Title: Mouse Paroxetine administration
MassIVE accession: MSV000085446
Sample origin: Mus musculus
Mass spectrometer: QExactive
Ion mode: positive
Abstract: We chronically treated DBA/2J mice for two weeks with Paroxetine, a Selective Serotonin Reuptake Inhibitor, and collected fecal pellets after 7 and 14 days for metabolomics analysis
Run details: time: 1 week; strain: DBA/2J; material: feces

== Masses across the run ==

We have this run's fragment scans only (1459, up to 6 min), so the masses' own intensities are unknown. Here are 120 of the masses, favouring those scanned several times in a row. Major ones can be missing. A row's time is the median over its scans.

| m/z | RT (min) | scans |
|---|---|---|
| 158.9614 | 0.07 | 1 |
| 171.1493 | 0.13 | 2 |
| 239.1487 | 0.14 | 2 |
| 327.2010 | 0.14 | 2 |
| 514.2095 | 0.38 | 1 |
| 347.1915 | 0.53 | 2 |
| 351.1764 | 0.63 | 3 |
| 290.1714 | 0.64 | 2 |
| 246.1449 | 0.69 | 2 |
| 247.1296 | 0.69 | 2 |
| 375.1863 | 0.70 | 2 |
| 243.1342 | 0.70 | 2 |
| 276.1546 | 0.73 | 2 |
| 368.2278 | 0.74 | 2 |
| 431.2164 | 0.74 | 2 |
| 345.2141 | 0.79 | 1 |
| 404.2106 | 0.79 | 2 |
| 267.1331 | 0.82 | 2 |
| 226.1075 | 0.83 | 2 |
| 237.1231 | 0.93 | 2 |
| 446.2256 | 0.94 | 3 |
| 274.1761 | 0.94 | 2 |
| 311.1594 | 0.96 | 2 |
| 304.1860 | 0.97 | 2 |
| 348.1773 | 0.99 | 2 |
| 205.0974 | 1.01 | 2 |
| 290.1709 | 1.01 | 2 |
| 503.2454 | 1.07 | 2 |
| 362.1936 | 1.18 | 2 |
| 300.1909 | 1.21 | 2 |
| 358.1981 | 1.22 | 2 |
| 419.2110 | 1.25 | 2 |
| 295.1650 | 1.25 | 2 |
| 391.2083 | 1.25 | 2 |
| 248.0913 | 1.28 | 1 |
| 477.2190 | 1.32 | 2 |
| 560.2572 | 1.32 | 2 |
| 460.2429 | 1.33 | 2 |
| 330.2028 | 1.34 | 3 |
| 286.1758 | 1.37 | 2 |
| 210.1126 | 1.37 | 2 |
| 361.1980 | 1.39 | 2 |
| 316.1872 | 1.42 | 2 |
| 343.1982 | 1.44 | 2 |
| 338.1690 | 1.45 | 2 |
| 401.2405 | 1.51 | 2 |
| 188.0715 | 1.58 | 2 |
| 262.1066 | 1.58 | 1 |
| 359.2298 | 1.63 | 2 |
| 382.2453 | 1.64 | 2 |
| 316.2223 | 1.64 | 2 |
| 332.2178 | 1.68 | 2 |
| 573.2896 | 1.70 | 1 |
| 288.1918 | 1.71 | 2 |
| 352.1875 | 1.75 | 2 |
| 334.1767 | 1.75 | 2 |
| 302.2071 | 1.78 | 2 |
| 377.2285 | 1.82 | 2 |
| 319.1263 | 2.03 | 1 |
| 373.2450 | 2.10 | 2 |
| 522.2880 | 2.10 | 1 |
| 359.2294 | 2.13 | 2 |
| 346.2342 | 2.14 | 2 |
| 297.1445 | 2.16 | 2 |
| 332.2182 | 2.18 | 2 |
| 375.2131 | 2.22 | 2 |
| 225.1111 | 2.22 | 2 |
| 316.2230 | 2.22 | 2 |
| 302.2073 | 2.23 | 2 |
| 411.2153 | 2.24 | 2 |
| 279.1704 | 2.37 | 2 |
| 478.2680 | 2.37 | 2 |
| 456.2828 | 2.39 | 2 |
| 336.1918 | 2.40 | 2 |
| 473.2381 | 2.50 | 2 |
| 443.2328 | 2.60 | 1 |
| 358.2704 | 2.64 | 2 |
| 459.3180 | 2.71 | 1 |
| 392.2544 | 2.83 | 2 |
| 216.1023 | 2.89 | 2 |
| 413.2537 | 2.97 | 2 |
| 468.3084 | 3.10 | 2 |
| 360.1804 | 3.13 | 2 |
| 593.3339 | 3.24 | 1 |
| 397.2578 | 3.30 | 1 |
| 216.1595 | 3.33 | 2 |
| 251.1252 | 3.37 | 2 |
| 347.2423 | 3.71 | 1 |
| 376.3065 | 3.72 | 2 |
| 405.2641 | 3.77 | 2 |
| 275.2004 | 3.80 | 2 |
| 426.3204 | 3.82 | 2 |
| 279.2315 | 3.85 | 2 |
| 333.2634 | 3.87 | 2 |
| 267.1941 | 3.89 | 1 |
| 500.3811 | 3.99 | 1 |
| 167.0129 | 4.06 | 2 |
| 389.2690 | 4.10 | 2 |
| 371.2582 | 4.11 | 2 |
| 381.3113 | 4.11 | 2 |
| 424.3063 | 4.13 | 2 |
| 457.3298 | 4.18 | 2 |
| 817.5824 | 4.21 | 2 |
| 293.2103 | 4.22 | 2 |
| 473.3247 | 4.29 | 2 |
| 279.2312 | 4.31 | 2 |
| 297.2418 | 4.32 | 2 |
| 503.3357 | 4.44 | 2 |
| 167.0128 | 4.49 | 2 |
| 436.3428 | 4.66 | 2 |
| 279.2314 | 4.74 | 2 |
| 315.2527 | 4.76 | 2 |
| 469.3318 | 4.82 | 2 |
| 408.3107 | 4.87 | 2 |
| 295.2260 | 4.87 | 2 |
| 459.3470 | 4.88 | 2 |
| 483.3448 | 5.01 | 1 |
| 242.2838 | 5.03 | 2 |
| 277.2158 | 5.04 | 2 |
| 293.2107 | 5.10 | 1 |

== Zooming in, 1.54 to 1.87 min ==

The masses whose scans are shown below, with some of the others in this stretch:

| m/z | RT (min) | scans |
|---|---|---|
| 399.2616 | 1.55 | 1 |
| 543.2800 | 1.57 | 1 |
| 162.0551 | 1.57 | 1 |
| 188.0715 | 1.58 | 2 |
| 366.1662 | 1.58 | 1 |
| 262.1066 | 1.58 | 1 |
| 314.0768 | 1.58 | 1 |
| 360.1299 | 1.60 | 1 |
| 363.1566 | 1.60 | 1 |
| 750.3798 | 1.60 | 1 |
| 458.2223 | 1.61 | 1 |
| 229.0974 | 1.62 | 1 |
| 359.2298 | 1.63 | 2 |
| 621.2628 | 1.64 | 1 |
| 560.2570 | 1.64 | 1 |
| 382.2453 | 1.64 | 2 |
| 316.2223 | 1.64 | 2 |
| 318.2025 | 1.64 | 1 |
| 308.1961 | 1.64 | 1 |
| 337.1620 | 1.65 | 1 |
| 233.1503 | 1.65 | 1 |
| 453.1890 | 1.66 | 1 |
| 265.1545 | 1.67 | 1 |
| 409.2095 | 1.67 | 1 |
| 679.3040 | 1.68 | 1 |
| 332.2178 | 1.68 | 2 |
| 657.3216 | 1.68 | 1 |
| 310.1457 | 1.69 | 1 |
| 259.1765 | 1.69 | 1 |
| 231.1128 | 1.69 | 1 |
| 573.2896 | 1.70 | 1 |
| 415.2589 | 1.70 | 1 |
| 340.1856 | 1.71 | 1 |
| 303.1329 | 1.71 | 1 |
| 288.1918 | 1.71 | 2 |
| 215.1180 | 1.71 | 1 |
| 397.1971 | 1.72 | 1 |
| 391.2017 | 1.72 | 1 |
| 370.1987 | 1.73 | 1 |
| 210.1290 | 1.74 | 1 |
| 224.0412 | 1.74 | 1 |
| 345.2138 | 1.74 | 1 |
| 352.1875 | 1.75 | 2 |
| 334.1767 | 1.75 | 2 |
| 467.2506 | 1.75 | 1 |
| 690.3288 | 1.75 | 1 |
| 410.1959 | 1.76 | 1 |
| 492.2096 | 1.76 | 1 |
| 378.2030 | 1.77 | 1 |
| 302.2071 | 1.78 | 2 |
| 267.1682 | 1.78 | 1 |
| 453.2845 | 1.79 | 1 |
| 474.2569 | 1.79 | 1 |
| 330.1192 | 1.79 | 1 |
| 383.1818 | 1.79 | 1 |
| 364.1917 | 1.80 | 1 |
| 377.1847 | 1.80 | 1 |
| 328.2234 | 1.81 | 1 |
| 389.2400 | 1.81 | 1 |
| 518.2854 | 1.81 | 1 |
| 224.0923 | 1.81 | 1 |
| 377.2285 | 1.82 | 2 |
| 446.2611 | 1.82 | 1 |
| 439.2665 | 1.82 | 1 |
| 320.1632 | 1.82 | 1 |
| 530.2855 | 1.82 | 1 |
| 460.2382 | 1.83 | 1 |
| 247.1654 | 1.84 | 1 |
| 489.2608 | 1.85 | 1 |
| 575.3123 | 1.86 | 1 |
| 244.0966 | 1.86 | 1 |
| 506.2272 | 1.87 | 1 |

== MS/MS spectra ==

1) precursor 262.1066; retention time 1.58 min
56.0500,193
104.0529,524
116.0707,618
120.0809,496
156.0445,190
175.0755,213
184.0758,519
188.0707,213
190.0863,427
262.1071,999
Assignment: Low-mass fragments fit 120.0809 C8H10N+, 116.0707 C5H10NO2+, 56.0500 C3H6N+. Often a marker: 120.0809 (phenylalanine immonium); isomers are possible.

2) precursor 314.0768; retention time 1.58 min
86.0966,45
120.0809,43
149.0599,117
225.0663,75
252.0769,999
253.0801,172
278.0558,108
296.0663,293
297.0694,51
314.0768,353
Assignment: Ion C15H12N3O5+, likely [M+H]+ of C15H11N3O5; structure open. Confidence 0.96.
Peak formulas, by exact mass:
- 149.0599 = C9H9O2+
- 225.0663 = C13H9N2O2+ (C2H3NO3 lost)
- 252.0769 = C14H10N3O2+ (CH2O3 lost)
- 278.0558 = C15H8N3O3+ (2 H2O lost)
- 296.0663 = C15H10N3O4+ (H2O lost)
- 314.0768 = precursor

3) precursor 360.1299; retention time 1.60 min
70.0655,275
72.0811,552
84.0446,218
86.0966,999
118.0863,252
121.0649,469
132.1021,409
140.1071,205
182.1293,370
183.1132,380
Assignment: Low-mass fragments fit 118.0863 C5H12NO2+, 86.0966 C5H12N+, 84.0446 C4H6NO+, 72.0811 C4H10N+, 70.0655 C4H8N+. Often a marker: 86.0966 (leucine or isoleucine immonium), 84.0446 (glutamate or glutamine fragment), 70.0655 (proline immonium); isomers are possible.

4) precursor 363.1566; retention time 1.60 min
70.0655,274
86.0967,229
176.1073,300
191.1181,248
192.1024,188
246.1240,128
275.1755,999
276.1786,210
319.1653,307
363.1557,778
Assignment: Low-mass fragments fit 86.0967 C5H12N+, 70.0655 C4H8N+. Often a marker: 86.0967 (leucine or isoleucine immonium), 70.0655 (proline immonium); isomers are possible. Ranked ion formulas (unconfirmed): C18H23N2O6+, score 0.08.

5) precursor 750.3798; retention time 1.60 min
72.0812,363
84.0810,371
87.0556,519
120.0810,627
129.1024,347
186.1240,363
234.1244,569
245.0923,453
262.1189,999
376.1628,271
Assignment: Low-mass fragments fit 120.0810 C8H10N+, 87.0556 C3H7N2O+, 84.0810 C5H10N+, 72.0812 C4H10N+. Often a marker: 120.0810 (phenylalanine immonium), 84.0810 (lysine or pipecolate immonium); isomers are possible.

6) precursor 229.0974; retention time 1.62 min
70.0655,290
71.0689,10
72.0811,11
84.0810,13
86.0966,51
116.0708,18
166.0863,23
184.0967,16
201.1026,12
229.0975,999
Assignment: Ion formula probably C13H13N2O2+. This ion alone may not settle the call. Confidence 0.88.
Peak formulas, by exact mass:
- 70.0655 = C4H8N+
- 201.1026 = C12H13N2O+ (CO lost)
- 229.0975 = precursor

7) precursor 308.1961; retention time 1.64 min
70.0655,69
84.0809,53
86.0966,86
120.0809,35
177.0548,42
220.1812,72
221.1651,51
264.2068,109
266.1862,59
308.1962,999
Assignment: Ion formula C16H26N3O3+; adduct and structure open. Confidence 0.99.
Peak formulas, by exact mass:
- 70.0655 = C4H8N+
- 84.0809 = C5H10N+
- 86.0966 = C5H12N+
- 120.0809 = C8H10N+
- 177.0548 = C10H9O3+
- 220.1812 = C13H22N3+ (C3H4O3 lost)
- 221.1651 = C13H21N2O+ (C3H5NO2 lost)
- 264.2068 = C15H26N3O+ (CO2 lost)
- 266.1862 = C14H24N3O2+ (C2H2O lost)
- 308.1962 = precursor

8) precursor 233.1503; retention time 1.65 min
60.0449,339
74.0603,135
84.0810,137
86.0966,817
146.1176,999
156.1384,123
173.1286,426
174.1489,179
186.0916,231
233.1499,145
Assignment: Level 3: related to the [M+H]+ ion of Ser-Ile, CCC(C)C(NC(=O)C(N)CO)C(=O)O, with +CH2 (+14.0157 Da). Ion C10H21N2O4+, neutral C10H20N2O4. The link is tentative.
Peak formulas, by exact mass:
- 60.0449 = C2H6NO+
- 74.0603 = C3H8NO+
- 84.0810 = C5H10N+
- 86.0966 = C5H12N+
- 146.1176 = C7H16NO2+ (C3H5NO2 lost)
- 173.1286 = C8H17N2O2+ (C2H4O2 lost)
- 233.1499 = precursor

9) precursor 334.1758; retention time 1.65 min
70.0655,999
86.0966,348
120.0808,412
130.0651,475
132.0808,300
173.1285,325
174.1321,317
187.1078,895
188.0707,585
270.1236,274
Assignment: Ion formula probably C17H24N3O4+. Confidence 0.66.
Peak formulas, by exact mass:
- 70.0655 = C4H8N+
- 86.0966 = C5H12N+
- 120.0808 = C8H10N+
- 130.0651 = C9H8N+
- 132.0808 = C9H10N+
- 173.1285 = C8H17N2O2+
- 187.1078 = C8H15N2O3+
- 188.0707 = C11H10NO2+
- 270.1236 = C15H16N3O2+

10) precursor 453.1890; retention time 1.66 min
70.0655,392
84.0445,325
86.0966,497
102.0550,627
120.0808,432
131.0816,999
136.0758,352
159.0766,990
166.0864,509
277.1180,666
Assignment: Low-mass fragments fit 159.0766 C6H11N2O3+, 131.0816 C5H11N2O2+, 120.0808 C8H10N+, 102.0550 C4H8NO2+, 86.0966 C5H12N+, 84.0445 C4H6NO+, 70.0655 C4H8N+. Often a marker: 120.0808 (phenylalanine immonium), 86.0966 (leucine or isoleucine immonium), 84.0445 (glutamate or glutamine fragment); isomers are possible.

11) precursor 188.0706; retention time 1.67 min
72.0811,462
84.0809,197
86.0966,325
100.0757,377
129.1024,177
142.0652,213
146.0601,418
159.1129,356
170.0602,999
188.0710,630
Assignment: Ion formula C11H10NO2+; adduct and structure open. Possibly formed in the source.

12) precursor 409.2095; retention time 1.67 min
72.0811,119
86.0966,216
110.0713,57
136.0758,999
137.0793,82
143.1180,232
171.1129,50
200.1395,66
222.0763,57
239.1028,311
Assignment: Ion C19H29N4O6+, likely [M+H]+ of C19H28N4O6; structure open. Confidence 0.92.
Peak formulas, by exact mass:
- 72.0811 = C4H10N+
- 86.0966 = C5H12N+
- 110.0713 = C5H8N3+
- 136.0758 = C8H10NO+
- 143.1180 = C7H15N2O+
- 171.1129 = C8H15N2O2+
- 200.1395 = C9H18N3O2+
- 222.0763 = C11H12NO4+
- 239.1028 = C11H15N2O4+

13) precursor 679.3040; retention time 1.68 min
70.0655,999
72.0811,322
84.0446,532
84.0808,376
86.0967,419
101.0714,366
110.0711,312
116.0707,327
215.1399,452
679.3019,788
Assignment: Ion C27H44N8NaO11+, likely [M+Na]+ of C27H44N8O11; structure open. This ion alone may not settle the call. Confidence 0.88.
Peak formulas, by exact mass:
- 70.0655 = C4H8N+
- 72.0811 = C4H10N+
- 84.0446 = C4H6NO+
- 84.0808 = C5H10N+
- 86.0967 = C5H12N+
- 101.0714 = C4H9N2O+
- 110.0711 = C5H8N3+
- 116.0707 = C5H10NO2+
- 679.3019 = precursor

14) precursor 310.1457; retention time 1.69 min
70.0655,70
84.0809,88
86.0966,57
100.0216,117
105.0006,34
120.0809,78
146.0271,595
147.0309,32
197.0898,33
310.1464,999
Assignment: Ranked ion formulas (unconfirmed): C16H24NO3S+, score 0.67. Top candidate: [M+H]+ of C16H23NO3S. Assuming C16H24NO3S+: assigned product ions: 146.0271 C5H8NO2S+, 120.0809 C8H10N+, 105.0006 C3H5O2S+, 100.0216 C4H6NS+, 86.0966 C5H12N+, 84.0809 C5H10N+, 70.0655 C4H8N+.

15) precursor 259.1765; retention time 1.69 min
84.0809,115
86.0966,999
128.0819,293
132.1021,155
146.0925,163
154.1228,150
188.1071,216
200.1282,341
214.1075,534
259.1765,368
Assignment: Low-mass fragments fit 86.0966 C5H12N+, 84.0809 C5H10N+. Often a marker: 86.0966 (leucine or isoleucine immonium); isomers are possible.

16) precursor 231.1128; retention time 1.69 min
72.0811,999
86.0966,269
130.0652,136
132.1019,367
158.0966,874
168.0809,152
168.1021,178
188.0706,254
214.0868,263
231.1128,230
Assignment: [M+H]+ of C13H14N2O2, probably Tetrahydroharman-3-carboxylic acid, CC1NC(C(=O)O)Cc2c1[nH]c1ccccc21. Confidence 0.74.
Peak formulas, by exact mass:
- 72.0811 = C4H10N+
- 130.0652 = C9H8N+ indolylmethyl (quinolinium)
- 158.0966 = C11H12N+ (C2H3NO2 lost)
- 168.0809 = C12H10N+ (CH5NO2 lost)
- 188.0706 = C11H10NO2+ (C2H5N lost)
- 214.0868 = C13H12NO2+ (NH3 lost)
- 231.1128 = precursor
Candidates for C13H14N2O2 [M+H]+, with the chance of each:
- 74% Tetrahydroharman-3-carboxylic acid, CC1NC(C(=O)O)Cc2c1[nH]c1ccccc21
- 4% CC1c2c([nH]c3ccccc23)CNC1C(=O)O
- 22% something else

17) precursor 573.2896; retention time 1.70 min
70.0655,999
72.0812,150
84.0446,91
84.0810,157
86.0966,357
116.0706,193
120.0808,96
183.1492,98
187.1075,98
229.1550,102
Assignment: Ion formula probably C24H41N6O10+. The call may need more than this one scan. Confidence 0.69.
Peak formulas, by exact mass:
- 70.0655 = C4H8N+
- 72.0812 = C4H10N+
- 84.0446 = C4H6NO+
- 84.0810 = C5H10N+
- 86.0966 = C5H12N+
- 116.0706 = C5H10NO2+
- 120.0808 = C8H10N+
- 183.1492 = C10H19N2O+
- 187.1075 = C8H15N2O3+
- 229.1550 = C11H21N2O3+

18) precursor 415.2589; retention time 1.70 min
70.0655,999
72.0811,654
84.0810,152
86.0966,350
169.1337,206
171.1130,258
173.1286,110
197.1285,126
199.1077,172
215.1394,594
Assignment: Low-mass fragments fit 86.0966 C5H12N+, 84.0810 C5H10N+, 72.0811 C4H10N+, 70.0655 C4H8N+. Often a marker: 86.0966 (leucine or isoleucine immonium), 84.0810 (lysine or pipecolate immonium), 70.0655 (proline immonium); isomers are possible. Ranked ion formulas (unconfirmed): C24H35N2O4+, score 0.42.

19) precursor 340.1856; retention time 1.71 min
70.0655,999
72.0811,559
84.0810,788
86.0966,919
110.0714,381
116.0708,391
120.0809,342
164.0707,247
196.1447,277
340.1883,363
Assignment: Ion C14H27N3NaO5+, likely [M+Na]+ of C14H27N3O5; structure open. Confidence 0.71.
Peak formulas, by exact mass:
- 70.0655 = C4H8N+
- 72.0811 = C4H10N+
- 84.0810 = C5H10N+
- 86.0966 = C5H12N+
- 110.0714 = C5H8N3+
- 116.0708 = C5H10NO2+
- 120.0809 = C8H10N+
- 164.0707 = C9H10NO2+
- 196.1447 = C10H18N3O+
- 340.1883 = precursor

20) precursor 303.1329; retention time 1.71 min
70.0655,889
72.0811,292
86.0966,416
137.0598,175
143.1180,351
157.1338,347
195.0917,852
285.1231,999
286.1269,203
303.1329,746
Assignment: Ion C16H19N2O4+, likely [M+H]+ of C16H18N2O4; structure open. This scan alone may not settle the call. Confidence 0.74.
Peak formulas, by exact mass:
- 70.0655 = C4H8N+
- 72.0811 = C4H10N+
- 86.0966 = C5H12N+
- 137.0598 = C8H9O2+
- 195.0917 = C13H11N2+
- 285.1231 = C16H17N2O3+ (H2O lost)
- 303.1329 = precursor
Candidates for C16H18N2O4 [M+H]+, with the chance of each:
- 48% Aspergillspin B, OCC(O)C(O)CC(O)c1nccc2c1[nH]c1ccccc12
- 52% something else

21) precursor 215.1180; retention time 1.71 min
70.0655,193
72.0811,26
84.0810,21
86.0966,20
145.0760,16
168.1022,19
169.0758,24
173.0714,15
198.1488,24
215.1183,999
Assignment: Ion C13H15N2O+, likely [M+H]+ of C13H14N2O; structure open. Confidence 0.82.
Peak formulas, by exact mass:
- 70.0655 = C4H8N+
- 72.0811 = C4H10N+
- 84.0810 = C5H10N+
- 145.0760 = C9H9N2+ (C4H6O lost)
- 169.0758 = C11H9N2+ (C2H6O lost)
- 173.0714 = C10H9N2O+ (C3H6 lost)
- 215.1183 = precursor
Candidates for C13H14N2O [M+H]+, with the chance of each:
- 6% 3-(pyrrolidin-1-ylmethylidene)-1H-indol-2-one, O=C1Nc2ccccc2C1=CN1CCCC1
- 5% Velnacrine, Nc1c2c(nc3ccccc13)CCCC2O
- 4% 3-pyrrolidin-1-yl-1H-quinolin-2-one, O=c1[nH]c2ccccc2cc1N1CCCC1
- 85% something else

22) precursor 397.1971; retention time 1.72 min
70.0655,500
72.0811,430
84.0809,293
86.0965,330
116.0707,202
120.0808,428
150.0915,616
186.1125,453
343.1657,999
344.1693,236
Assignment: Ion C19H29N2O7+, likely [M+H]+ of C19H28N2O7; structure open. Confidence 0.92.
Peak formulas, by exact mass:
- 70.0655 = C4H8N+
- 72.0811 = C4H10N+
- 84.0809 = C5H10N+
- 86.0965 = C5H12N+
- 116.0707 = C5H10NO2+
- 120.0808 = C8H10N+
- 150.0915 = C9H12NO+
- 186.1125 = C9H16NO3+
- 343.1657 = C19H23N2O4+ (3 H2O lost)

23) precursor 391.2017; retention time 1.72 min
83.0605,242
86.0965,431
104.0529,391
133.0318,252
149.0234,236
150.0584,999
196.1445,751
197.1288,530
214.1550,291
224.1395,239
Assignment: [M+H]+ of C16H30N4O5S; a weak lead is Gln-Leu-Met, CSCCC(NC(=O)C(CC(C)C)NC(=O)C(N)CCC(N)=O)C(=O)O or something close to it. Confidence 0.52. Class: Polypeptides.
Peak formulas, by exact mass:
- 83.0605 = C4H7N2+
- 86.0965 = C5H12N+
- 104.0529 = C4H10NS+
- 133.0318 = C5H9O2S+
- 149.0234 = C8H5O3+
- 150.0584 = C5H12NO2S+
- 196.1445 = C10H18N3O+
- 197.1288 = C10H17N2O2+
- 214.1550 = C10H20N3O2+
- 224.1395 = C11H18N3O2+
Candidates for C16H30N4O5S [M+H]+, with the chance of each:
- 18% Gln-Leu-Met, CSCCC(NC(=O)C(CC(C)C)NC(=O)C(N)CCC(N)=O)C(=O)O
- 14% Gln-Ile-Met, CCC(C)C(NC(=O)C(N)CCC(N)=O)C(=O)NC(CCSC)C(=O)O
- 68% something else

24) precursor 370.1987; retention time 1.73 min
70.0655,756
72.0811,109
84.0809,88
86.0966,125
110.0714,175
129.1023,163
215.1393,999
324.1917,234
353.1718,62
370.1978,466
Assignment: Ion formula probably C17H28N3O6+. This ion alone may not settle the call. Confidence 0.64.
Peak formulas, by exact mass:
- 70.0655 = C4H8N+
- 72.0811 = C4H10N+
- 84.0809 = C5H10N+
- 86.0966 = C5H12N+
- 110.0714 = C5H8N3+
- 129.1023 = C6H13N2O+
- 215.1393 = C10H19N2O3+
- 324.1917 = C16H26N3O4+ (CH2O2 lost)
- 353.1718 = C17H25N2O6+ (NH3 lost)
- 370.1978 = precursor

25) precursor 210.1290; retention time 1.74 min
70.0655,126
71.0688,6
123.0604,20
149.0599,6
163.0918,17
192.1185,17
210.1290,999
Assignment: Ion C12H17FNO+, likely [M+H]+ of C12H16FNO; structure open. Confidence 0.92.
Peak formulas, by exact mass:
- 70.0655 = C4H8N+
- 123.0604 = C8H8F+ (C4H9NO lost)
- 163.0918 = C11H12F+ (CH5NO lost)
- 192.1185 = C12H15FN+ (H2O lost)
- 210.1290 = precursor
Candidates for C12H16FNO [M+H]+, with the chance of each:
- 18% [(3S,4R)-4-(4-fluorophenyl)piperidin-3-yl]methanol, OCC1CNCCC1c1ccc(F)cc1
- 82% something else

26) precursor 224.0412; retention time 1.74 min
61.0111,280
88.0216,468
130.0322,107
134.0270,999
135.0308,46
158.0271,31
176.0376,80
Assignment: [M+H]+ of C7H13NO3S2; best candidate, uncertain: 2-acetamido-3-(methylsulfanylmethylsulfanyl)propanoic acid, CSCSCC(NC(C)=O)C(=O)O. Confidence 0.68.
Peak formulas, by exact mass:
- 61.0111 = C2H5S+
- 88.0216 = C3H6NS+
- 130.0322 = C5H8NOS+ (C2H6O2S lost)
- 134.0270 = C4H8NO2S+ (C3H6OS lost)
- 176.0376 = C6H10NO3S+ (CH4S lost)
Candidates for C7H13NO3S2 [M+H]+, with the chance of each:
- 68% 2-acetamido-3-(methylsulfanylmethylsulfanyl)propanoic acid, CSCSCC(NC(C)=O)C(=O)O
- 32% something else

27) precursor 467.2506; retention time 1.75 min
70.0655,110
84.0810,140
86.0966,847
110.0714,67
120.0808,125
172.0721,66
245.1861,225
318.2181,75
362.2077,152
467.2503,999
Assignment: Low-mass fragments fit 120.0808 C8H10N+, 86.0966 C5H12N+, 84.0810 C5H10N+, 70.0655 C4H8N+. Often a marker: 86.0966 (leucine or isoleucine immonium), 84.0810 (lysine or pipecolate immonium); isomers are possible.

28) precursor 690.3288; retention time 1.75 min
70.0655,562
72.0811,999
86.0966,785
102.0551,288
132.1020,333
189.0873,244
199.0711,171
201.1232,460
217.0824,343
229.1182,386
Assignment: Ion C28H48N7O13+, likely [M+H]+ of C28H47N7O13; structure open. Confidence 0.89.
Peak formulas, by exact mass:
- 70.0655 = C4H8N+
- 72.0811 = C4H10N+
- 86.0966 = C5H12N+
- 102.0551 = C4H8NO2+
- 132.1020 = C6H14NO2+
- 199.0711 = C8H11N2O4+
- 201.1232 = C9H17N2O3+
- 229.1182 = C10H17N2O4+

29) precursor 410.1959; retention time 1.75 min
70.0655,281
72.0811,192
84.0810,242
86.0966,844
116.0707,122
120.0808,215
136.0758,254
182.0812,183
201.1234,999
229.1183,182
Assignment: Low-mass fragments fit 120.0808 C8H10N+, 116.0707 C5H10NO2+, 86.0966 C5H12N+, 84.0810 C5H10N+, 72.0811 C4H10N+, 70.0655 C4H8N+. Often a marker: 120.0808 (phenylalanine immonium), 86.0966 (leucine or isoleucine immonium), 84.0810 (lysine or pipecolate immonium); isomers are possible.

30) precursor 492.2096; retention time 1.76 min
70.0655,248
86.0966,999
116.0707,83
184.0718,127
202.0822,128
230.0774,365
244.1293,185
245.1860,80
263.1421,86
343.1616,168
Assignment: Ion C19H34N5O8S+, likely [M+H]+ of C19H33N5O8S; structure open. Confidence 0.98. Class: Polypeptides.
Peak formulas, by exact mass:
- 70.0655 = C4H8N+
- 86.0966 = C5H12N+
- 116.0707 = C5H10NO2+
- 184.0718 = C7H10N3O3+
- 202.0822 = C7H12N3O4+
- 230.0774 = C8H12N3O5+
- 244.1293 = C10H18N3O4+
- 245.1860 = C12H25N2O3+
- 343.1616 = C14H23N4O6+
Candidates for C19H33N5O8S [M+H]+, with the chance of each:
- 8% CCC(C)C(NC(=O)C(CC(=O)O)NC(=O)C(N)CC(N)=O)C(=O)NC(CCSC)C(=O)O (in silico)
- 3% CCC(C)C(NC(=O)C(CC(N)=O)NC(=O)C(N)CC(=O)O)C(=O)NC(CCSC)C(=O)O (in silico)
- 89% something else

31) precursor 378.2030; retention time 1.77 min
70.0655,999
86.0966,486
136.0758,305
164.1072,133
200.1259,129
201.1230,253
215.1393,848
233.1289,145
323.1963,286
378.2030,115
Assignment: [M+H]+ of C19H27N3O5; a weak lead is Tyr-Pro-Val, CC(C)C(NC(=O)C1CCCN1C(=O)C(N)Cc1ccc(O)cc1)C(=O)O or something close to it. Confidence 0.63.
Peak formulas, by exact mass:
- 70.0655 = C4H8N+
- 86.0966 = C5H12N+
- 136.0758 = C8H10NO+
- 164.1072 = C10H14NO+
- 201.1230 = C9H17N2O3+
- 215.1393 = C10H19N2O3+
- 233.1289 = C13H17N2O2+
- 323.1963 = C17H27N2O4+ (C2HNO lost)
- 378.2030 = precursor

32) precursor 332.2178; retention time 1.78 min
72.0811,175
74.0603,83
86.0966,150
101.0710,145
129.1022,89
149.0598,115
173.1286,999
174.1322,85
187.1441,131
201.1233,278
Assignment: Ion C15H30N3O5+, likely [M+H]+ of C15H29N3O5; structure open. Confidence 0.97.
Peak formulas, by exact mass:
- 72.0811 = C4H10N+
- 74.0603 = C3H8NO+
- 86.0966 = C5H12N+
- 101.0710 = C4H9N2O+
- 129.1022 = C6H13N2O+
- 149.0598 = C9H9O2+
- 173.1286 = C8H17N2O2+
- 187.1441 = C9H19N2O2+
- 201.1233 = C9H17N2O3+
Candidates for C15H29N3O5 [M+H]+, with the chance of each:
- 20% Thr-Val-Leu, CC(C)CC(NC(=O)C(NC(=O)C(N)C(C)O)C(C)C)C(=O)O
- 14% Thr-Val-Ile, CCC(C)C(NC(=O)C(NC(=O)C(N)C(C)O)C(C)C)C(=O)O
- 66% something else

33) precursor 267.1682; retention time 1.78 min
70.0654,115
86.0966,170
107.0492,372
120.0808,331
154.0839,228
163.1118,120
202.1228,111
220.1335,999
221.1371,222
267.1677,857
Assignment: Ion formula C12H24N2NaO3+; adduct and structure open. This scan alone may not settle the call. Confidence 0.92.
Peak formulas, by exact mass:
- 70.0654 = C4H8N+
- 86.0966 = C5H12N+
- 107.0492 = C7H7O+
- 120.0808 = C8H10N+
- 154.0839 = C6H13NNaO2+
- 163.1118 = C11H15O+
- 267.1677 = precursor

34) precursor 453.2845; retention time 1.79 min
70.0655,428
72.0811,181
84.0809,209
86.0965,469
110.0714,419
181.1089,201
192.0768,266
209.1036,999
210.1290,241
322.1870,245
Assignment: Ion C21H37N6O5+, likely [M+H]+ of C21H36N6O5; structure open. Confidence 0.87.
Peak formulas, by exact mass:
- 70.0655 = C4H8N+
- 72.0811 = C4H10N+
- 84.0809 = C5H10N+
- 86.0965 = C5H12N+
- 110.0714 = C5H8N3+
- 181.1089 = C8H13N4O+
- 192.0768 = C9H10N3O2+
- 209.1036 = C9H13N4O2+
- 210.1290 = C15H16N+
- 322.1870 = C15H24N5O3+

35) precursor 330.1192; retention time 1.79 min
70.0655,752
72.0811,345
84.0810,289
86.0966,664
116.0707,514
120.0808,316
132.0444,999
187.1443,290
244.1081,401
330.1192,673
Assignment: Low-mass fragments fit 120.0808 C8H10N+, 116.0707 C5H10NO2+, 86.0966 C5H12N+, 84.0810 C5H10N+, 72.0811 C4H10N+, 70.0655 C4H8N+. Often a marker: 120.0808 (phenylalanine immonium), 86.0966 (leucine or isoleucine immonium), 84.0810 (lysine or pipecolate immonium); isomers are possible. Ranked ion formulas (unconfirmed): C11H22N3NaO5P+, score 0.13.

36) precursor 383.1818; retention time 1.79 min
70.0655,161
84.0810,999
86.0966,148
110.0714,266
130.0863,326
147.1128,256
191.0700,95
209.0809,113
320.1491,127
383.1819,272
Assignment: Ion formula probably C18H27N2O7+. Confidence 0.72.
Peak formulas, by exact mass:
- 70.0655 = C4H8N+
- 84.0810 = C5H10N+
- 86.0966 = C5H12N+
- 130.0863 = C6H12NO2+
- 147.1128 = C6H15N2O2+
- 191.0700 = C11H11O3+
- 209.0809 = C11H13O4+
- 320.1491 = C17H22NO5+ (CH5NO2 lost)
- 383.1819 = precursor

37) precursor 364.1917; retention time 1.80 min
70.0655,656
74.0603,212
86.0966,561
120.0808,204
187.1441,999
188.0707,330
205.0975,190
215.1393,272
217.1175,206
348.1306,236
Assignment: [M+H]+ of C15H29N3O5S; a weak lead is Ile-Met-Thr, CCC(C)C(N)C(=O)NC(CCSC)C(=O)NC(C(=O)O)C(C)O or something close to it. Confidence 0.52.
Peak formulas, by exact mass:
- 70.0655 = C4H8N+
- 74.0603 = C3H8NO+
- 86.0966 = C5H12N+
- 120.0808 = C8H10N+
- 187.1441 = C9H19N2O2+
- 188.0707 = C11H10NO2+
- 215.1393 = C10H19N2O3+
- 217.1175 = C9H17N2O4+

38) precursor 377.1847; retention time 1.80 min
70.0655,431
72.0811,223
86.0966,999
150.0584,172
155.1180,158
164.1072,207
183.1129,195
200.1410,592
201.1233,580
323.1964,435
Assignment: [M+H]+ of C15H28N4O5S; a weak lead is Asn-Met-Ile, CCC(C)C(NC(=O)C(CCSC)NC(=O)C(N)CC(N)=O)C(=O)O or something close to it. Confidence 0.51.
Peak formulas, by exact mass:
- 70.0655 = C4H8N+
- 72.0811 = C4H10N+
- 86.0966 = C5H12N+
- 150.0584 = C5H12NO2S+
- 155.1180 = C8H15N2O+
- 164.1072 = C10H14NO+
- 183.1129 = C9H15N2O2+
- 201.1233 = C9H17N2O3+

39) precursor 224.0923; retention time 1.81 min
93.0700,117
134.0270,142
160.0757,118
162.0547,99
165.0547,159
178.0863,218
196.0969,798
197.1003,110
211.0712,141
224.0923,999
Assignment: Ion formula probably C11H14NO4+. Confidence 0.87.
Peak formulas, by exact mass:
- 93.0700 = C7H9+
- 160.0757 = C10H10NO+ (CH2O2 + H2O lost)
- 162.0547 = C9H8NO2+ (C2H6O2 lost)
- 165.0547 = C9H9O3+ (C2H5NO lost)
- 178.0863 = C10H12NO2+ (CH2O2 lost)
- 196.0969 = C10H14NO3+ (CO lost)
- 224.0923 = precursor

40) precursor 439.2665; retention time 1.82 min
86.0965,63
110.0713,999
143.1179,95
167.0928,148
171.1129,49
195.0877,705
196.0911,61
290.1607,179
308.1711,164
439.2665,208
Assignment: Ion C20H35N6O5+, likely [M+H]+ of C20H34N6O5; structure open. Confidence 0.99. Class: Polypeptides.
Peak formulas, by exact mass:
- 86.0965 = C5H12N+
- 110.0713 = C5H8N3+
- 143.1179 = C7H15N2O+
- 167.0928 = C7H11N4O+
- 171.1129 = C8H15N2O2+
- 195.0877 = C8H11N4O2+
- 290.1607 = C14H20N5O2+
- 308.1711 = C14H22N5O3+
- 439.2665 = precursor

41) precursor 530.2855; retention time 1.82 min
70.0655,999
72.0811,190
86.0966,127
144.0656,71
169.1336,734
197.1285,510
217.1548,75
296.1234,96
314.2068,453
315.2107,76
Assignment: Ion C23H40N5O9+, likely [M+H]+ of C23H39N5O9; structure open. Confidence 0.95.
Peak formulas, by exact mass:
- 70.0655 = C4H8N+
- 72.0811 = C4H10N+
- 86.0966 = C5H12N+
- 144.0656 = C6H10NO3+
- 169.1336 = C9H17N2O+
- 197.1285 = C10H17N2O2+
- 217.1548 = C10H21N2O3+
- 296.1234 = C13H18N3O5+
- 314.2068 = C15H28N3O4+

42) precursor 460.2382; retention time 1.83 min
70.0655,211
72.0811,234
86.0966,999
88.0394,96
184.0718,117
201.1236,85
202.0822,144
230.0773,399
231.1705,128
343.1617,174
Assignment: Ion C19H34N5O8+, likely [M+H]+ of C19H33N5O8; structure open. Confidence 0.98.
Peak formulas, by exact mass:
- 70.0655 = C4H8N+
- 72.0811 = C4H10N+
- 86.0966 = C5H12N+
- 88.0394 = C3H6NO2+
- 184.0718 = C7H10N3O3+
- 201.1236 = C9H17N2O3+
- 202.0822 = C7H12N3O4+
- 230.0773 = C8H12N3O5+
- 231.1705 = C11H23N2O3+
- 343.1617 = C14H23N4O6+

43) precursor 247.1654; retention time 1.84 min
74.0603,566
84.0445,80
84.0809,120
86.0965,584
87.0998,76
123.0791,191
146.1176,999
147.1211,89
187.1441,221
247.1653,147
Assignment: Level 3: related to the [M+H]+ ion of Thr-Ile, CCC(C)C(NC(=O)C(N)C(C)O)C(=O)O, with +CH2 (+14.0157 Da). Ion C11H23N2O4+, neutral C11H22N2O4. Likely change: one more CH2 (methylated form or homolog). The link is tentative.
Peak formulas, by exact mass:
- 74.0603 = C3H8NO+
- 84.0445 = C4H6NO+
- 84.0809 = C5H10N+
- 86.0965 = C5H12N+
- 146.1176 = C7H16NO2+
- 187.1441 = C9H19N2O2+ (C2H4O2 lost)
- 247.1653 = precursor

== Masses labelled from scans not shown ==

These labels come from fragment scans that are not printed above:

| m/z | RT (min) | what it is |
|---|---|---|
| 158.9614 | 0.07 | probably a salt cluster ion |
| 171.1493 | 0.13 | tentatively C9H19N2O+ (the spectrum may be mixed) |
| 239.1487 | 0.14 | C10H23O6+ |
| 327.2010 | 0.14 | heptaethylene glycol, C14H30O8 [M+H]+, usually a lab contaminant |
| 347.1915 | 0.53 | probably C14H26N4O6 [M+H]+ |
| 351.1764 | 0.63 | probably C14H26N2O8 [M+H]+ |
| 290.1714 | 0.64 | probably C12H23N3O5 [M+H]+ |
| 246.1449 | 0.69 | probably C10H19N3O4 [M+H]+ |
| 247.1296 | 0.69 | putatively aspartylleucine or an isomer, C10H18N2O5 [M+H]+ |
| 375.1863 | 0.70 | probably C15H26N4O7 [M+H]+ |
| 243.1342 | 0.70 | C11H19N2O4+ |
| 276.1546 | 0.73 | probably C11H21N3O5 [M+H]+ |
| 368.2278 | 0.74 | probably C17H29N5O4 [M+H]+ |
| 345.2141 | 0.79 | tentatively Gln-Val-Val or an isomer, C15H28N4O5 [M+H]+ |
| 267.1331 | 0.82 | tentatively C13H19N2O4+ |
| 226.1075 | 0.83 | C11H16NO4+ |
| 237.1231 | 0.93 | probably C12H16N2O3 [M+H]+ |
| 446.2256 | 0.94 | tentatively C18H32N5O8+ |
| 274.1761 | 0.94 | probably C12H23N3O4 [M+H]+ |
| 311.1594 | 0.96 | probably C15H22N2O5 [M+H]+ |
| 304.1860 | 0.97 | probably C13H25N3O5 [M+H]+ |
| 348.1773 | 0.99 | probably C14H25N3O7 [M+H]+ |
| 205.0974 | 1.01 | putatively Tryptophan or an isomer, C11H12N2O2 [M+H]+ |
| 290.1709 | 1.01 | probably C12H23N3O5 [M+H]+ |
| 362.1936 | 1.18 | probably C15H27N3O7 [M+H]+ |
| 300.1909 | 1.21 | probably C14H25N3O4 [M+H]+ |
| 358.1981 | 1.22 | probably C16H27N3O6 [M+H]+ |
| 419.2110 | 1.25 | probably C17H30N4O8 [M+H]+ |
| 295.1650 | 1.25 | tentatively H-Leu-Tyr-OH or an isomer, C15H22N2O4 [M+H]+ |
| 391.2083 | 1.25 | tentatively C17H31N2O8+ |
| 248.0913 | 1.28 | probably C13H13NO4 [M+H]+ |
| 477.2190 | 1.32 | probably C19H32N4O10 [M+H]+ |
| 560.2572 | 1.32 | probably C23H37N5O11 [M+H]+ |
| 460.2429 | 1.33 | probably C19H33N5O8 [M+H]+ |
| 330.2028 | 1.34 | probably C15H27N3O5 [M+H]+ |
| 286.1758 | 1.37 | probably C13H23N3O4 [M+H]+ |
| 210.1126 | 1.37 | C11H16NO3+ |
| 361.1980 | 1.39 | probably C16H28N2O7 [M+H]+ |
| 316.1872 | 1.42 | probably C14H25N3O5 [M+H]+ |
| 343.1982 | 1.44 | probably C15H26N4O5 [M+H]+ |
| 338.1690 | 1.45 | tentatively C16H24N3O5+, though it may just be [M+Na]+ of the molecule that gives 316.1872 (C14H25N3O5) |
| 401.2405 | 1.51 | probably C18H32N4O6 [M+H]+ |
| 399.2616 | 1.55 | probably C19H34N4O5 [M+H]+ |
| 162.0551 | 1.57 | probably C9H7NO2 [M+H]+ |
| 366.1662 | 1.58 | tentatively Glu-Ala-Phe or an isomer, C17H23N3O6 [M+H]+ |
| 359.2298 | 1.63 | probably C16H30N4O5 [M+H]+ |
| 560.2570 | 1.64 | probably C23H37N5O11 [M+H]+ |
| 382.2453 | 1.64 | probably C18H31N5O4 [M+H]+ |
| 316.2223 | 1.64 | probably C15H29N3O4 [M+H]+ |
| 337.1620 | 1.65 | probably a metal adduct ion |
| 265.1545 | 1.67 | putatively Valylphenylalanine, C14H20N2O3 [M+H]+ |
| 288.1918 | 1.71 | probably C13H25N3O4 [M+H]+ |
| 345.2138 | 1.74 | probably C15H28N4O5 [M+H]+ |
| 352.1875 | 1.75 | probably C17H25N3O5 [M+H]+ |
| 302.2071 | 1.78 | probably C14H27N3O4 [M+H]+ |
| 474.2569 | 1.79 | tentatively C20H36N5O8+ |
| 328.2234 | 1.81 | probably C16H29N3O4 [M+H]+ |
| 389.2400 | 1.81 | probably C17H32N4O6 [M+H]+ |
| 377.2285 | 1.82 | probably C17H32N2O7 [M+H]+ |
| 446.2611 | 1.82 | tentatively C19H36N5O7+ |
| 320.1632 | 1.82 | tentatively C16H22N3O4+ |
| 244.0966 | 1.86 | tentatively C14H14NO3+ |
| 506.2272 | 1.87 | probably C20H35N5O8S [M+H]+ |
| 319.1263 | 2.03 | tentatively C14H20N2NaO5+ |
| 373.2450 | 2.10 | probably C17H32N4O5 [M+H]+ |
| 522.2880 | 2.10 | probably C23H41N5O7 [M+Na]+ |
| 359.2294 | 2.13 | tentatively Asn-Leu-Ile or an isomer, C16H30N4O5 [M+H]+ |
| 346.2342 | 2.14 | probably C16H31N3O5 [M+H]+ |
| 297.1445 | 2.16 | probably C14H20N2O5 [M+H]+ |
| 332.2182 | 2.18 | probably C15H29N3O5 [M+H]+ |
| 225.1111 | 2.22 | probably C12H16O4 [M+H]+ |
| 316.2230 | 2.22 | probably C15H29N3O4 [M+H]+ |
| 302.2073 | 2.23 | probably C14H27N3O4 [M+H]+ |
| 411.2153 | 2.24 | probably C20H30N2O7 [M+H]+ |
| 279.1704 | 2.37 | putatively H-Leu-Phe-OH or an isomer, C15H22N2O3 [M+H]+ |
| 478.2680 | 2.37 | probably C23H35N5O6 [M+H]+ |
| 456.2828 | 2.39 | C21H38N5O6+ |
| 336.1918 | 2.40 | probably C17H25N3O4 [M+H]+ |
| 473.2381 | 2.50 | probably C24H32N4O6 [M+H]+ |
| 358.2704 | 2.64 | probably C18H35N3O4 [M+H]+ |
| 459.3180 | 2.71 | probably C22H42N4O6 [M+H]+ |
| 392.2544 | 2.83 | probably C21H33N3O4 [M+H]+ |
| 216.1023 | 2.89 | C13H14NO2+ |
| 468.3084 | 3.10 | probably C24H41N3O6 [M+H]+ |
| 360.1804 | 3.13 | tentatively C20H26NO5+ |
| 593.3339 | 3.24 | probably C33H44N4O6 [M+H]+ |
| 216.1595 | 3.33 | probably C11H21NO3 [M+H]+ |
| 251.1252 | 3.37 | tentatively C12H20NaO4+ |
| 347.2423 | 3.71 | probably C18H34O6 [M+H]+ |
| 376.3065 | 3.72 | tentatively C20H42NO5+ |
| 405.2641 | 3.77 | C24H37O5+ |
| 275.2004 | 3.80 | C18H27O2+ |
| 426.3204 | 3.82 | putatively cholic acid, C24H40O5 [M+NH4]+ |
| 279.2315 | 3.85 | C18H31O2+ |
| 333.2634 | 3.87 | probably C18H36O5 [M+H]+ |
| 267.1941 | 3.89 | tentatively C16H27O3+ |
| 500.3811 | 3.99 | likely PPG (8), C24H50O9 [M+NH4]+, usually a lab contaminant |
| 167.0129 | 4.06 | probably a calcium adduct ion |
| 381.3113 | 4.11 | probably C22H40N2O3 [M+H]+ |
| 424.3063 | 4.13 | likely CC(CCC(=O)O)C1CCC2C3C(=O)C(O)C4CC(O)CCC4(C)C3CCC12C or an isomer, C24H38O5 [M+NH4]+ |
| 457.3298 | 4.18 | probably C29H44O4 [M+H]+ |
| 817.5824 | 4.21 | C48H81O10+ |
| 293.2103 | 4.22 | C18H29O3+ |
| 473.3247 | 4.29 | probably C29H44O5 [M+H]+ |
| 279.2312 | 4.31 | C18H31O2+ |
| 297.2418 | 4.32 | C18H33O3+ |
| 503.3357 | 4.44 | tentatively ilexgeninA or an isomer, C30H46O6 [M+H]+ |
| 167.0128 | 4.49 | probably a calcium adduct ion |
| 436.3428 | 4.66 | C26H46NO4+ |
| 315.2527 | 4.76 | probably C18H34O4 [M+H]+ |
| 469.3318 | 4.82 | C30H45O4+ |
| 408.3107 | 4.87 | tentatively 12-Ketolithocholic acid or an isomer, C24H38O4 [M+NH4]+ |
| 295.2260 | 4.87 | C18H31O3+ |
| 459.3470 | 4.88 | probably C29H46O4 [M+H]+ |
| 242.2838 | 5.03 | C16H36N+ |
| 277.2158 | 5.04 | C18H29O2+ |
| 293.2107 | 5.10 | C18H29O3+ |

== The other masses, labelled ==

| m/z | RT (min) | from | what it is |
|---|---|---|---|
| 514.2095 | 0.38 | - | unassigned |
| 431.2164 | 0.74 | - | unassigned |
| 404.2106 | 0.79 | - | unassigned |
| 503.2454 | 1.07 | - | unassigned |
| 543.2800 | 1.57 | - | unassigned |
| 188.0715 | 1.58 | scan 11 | probably C11H10NO2+ |
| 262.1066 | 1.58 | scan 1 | unassigned |
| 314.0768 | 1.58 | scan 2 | probably C15H11N3O5 [M+H]+ |
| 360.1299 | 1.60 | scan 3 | unassigned |
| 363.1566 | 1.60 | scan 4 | unassigned |
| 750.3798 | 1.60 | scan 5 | unassigned |
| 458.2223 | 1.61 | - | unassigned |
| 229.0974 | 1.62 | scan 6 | tentatively C13H13N2O2+ |
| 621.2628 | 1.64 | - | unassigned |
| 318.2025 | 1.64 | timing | probably [M+H]+ of the molecule that gives 340.1856 (C14H27N3O5) |
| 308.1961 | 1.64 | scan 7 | C16H26N3O3+ |
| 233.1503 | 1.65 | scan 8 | probably C10H20N2O4 [M+H]+ |
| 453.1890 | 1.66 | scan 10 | unassigned |
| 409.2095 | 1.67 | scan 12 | probably C19H28N4O6 [M+H]+ |
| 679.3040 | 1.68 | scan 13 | probably C27H44N8O11 [M+Na]+ |
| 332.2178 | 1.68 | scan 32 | probably C15H29N3O5 [M+H]+ |
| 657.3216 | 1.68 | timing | probably [M+H]+ of the molecule that gives 679.3040 (C27H44N8O11) |
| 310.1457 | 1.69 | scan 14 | unassigned |
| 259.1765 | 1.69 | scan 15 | unassigned |
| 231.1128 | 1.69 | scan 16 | likely Tetrahydroharman-3-carboxylic acid, C13H14N2O2 [M+H]+ |
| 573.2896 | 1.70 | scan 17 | tentatively C24H41N6O10+ |
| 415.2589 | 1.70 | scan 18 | unassigned |
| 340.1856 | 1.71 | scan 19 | probably C14H27N3O5 [M+Na]+ |
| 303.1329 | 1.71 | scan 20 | probably C16H18N2O4 [M+H]+ |
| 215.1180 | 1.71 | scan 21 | probably C13H14N2O [M+H]+ |
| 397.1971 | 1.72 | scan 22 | probably C19H28N2O7 [M+H]+ |
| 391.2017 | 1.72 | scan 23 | tentatively Gln-Leu-Met or an isomer, C16H30N4O5S [M+H]+ |
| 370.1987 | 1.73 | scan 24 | tentatively C17H28N3O6+ |
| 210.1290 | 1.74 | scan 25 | probably C12H16FNO [M+H]+ |
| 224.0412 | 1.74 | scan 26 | tentatively 2-acetamido-3-(methylsulfanylmethylsulfanyl)propanoic acid, C7H13NO3S2 [M+H]+ |
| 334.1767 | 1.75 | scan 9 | tentatively C17H24N3O4+ |
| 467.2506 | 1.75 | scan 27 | unassigned |
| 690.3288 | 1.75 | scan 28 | probably C28H47N7O13 [M+H]+ |
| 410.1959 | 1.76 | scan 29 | unassigned |
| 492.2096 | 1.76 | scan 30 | probably C19H33N5O8S [M+H]+ |
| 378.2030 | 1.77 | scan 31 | tentatively Tyr-Pro-Val or an isomer, C19H27N3O5 [M+H]+ |
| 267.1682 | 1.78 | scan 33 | probably C12H24N2NaO3+ |
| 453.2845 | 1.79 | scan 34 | probably C21H36N6O5 [M+H]+ |
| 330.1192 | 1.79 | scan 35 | unassigned |
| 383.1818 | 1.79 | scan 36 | tentatively C18H27N2O7+ |
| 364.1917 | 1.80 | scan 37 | tentatively Ile-Met-Thr or an isomer, C15H29N3O5S [M+H]+ |
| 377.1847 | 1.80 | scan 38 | tentatively Asn-Met-Ile or an isomer, C15H28N4O5S [M+H]+ |
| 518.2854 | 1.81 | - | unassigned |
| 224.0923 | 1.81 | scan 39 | tentatively C11H14NO4+ |
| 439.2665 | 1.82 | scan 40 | probably C20H34N6O5 [M+H]+ |
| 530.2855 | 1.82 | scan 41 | probably C23H39N5O9 [M+H]+ |
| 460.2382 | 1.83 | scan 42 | probably C19H33N5O8 [M+H]+ |
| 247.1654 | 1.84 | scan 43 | probably C11H22N2O4 [M+H]+ |
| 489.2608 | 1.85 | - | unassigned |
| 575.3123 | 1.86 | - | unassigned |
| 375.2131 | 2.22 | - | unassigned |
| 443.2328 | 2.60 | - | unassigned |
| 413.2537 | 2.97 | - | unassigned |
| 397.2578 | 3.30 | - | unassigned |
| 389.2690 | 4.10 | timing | probably [M+H-H2O]+ of the molecule that gives 424.3063 (C24H38O5) |
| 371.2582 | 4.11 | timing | probably [M+H-2H2O]+ of the molecule that gives 424.3063 (C24H38O5) |
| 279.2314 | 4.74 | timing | probably [M+H-2H2O]+ of the molecule that gives 315.2527 (C18H34O4) |
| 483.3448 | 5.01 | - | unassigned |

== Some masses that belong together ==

- At 1.68 min, 2 masses probably come from one molecule, C27H44N8O11: 679.3040 [M+Na]+ and 657.3216 [M+H]+.
- At 1.71 min, 2 masses probably come from one molecule, C14H27N3O5: 340.1856 [M+Na]+ and 318.2025 [M+H]+.
- At 4.13 min, 3 masses probably come from one molecule, likely CC(CCC(=O)O)C1CCC2C3C(=O)C(O)C4CC(O)CCC4(C)C3CCC12C or an isomer (C24H38O5): 424.3063 [M+NH4]+, 389.2690 [M+H-H2O]+ and 371.2582 [M+H-2H2O]+.
- At 4.76 min, 2 masses probably come from one molecule, C18H34O4: 315.2527 [M+H]+ and 279.2314 [M+H-2H2O]+.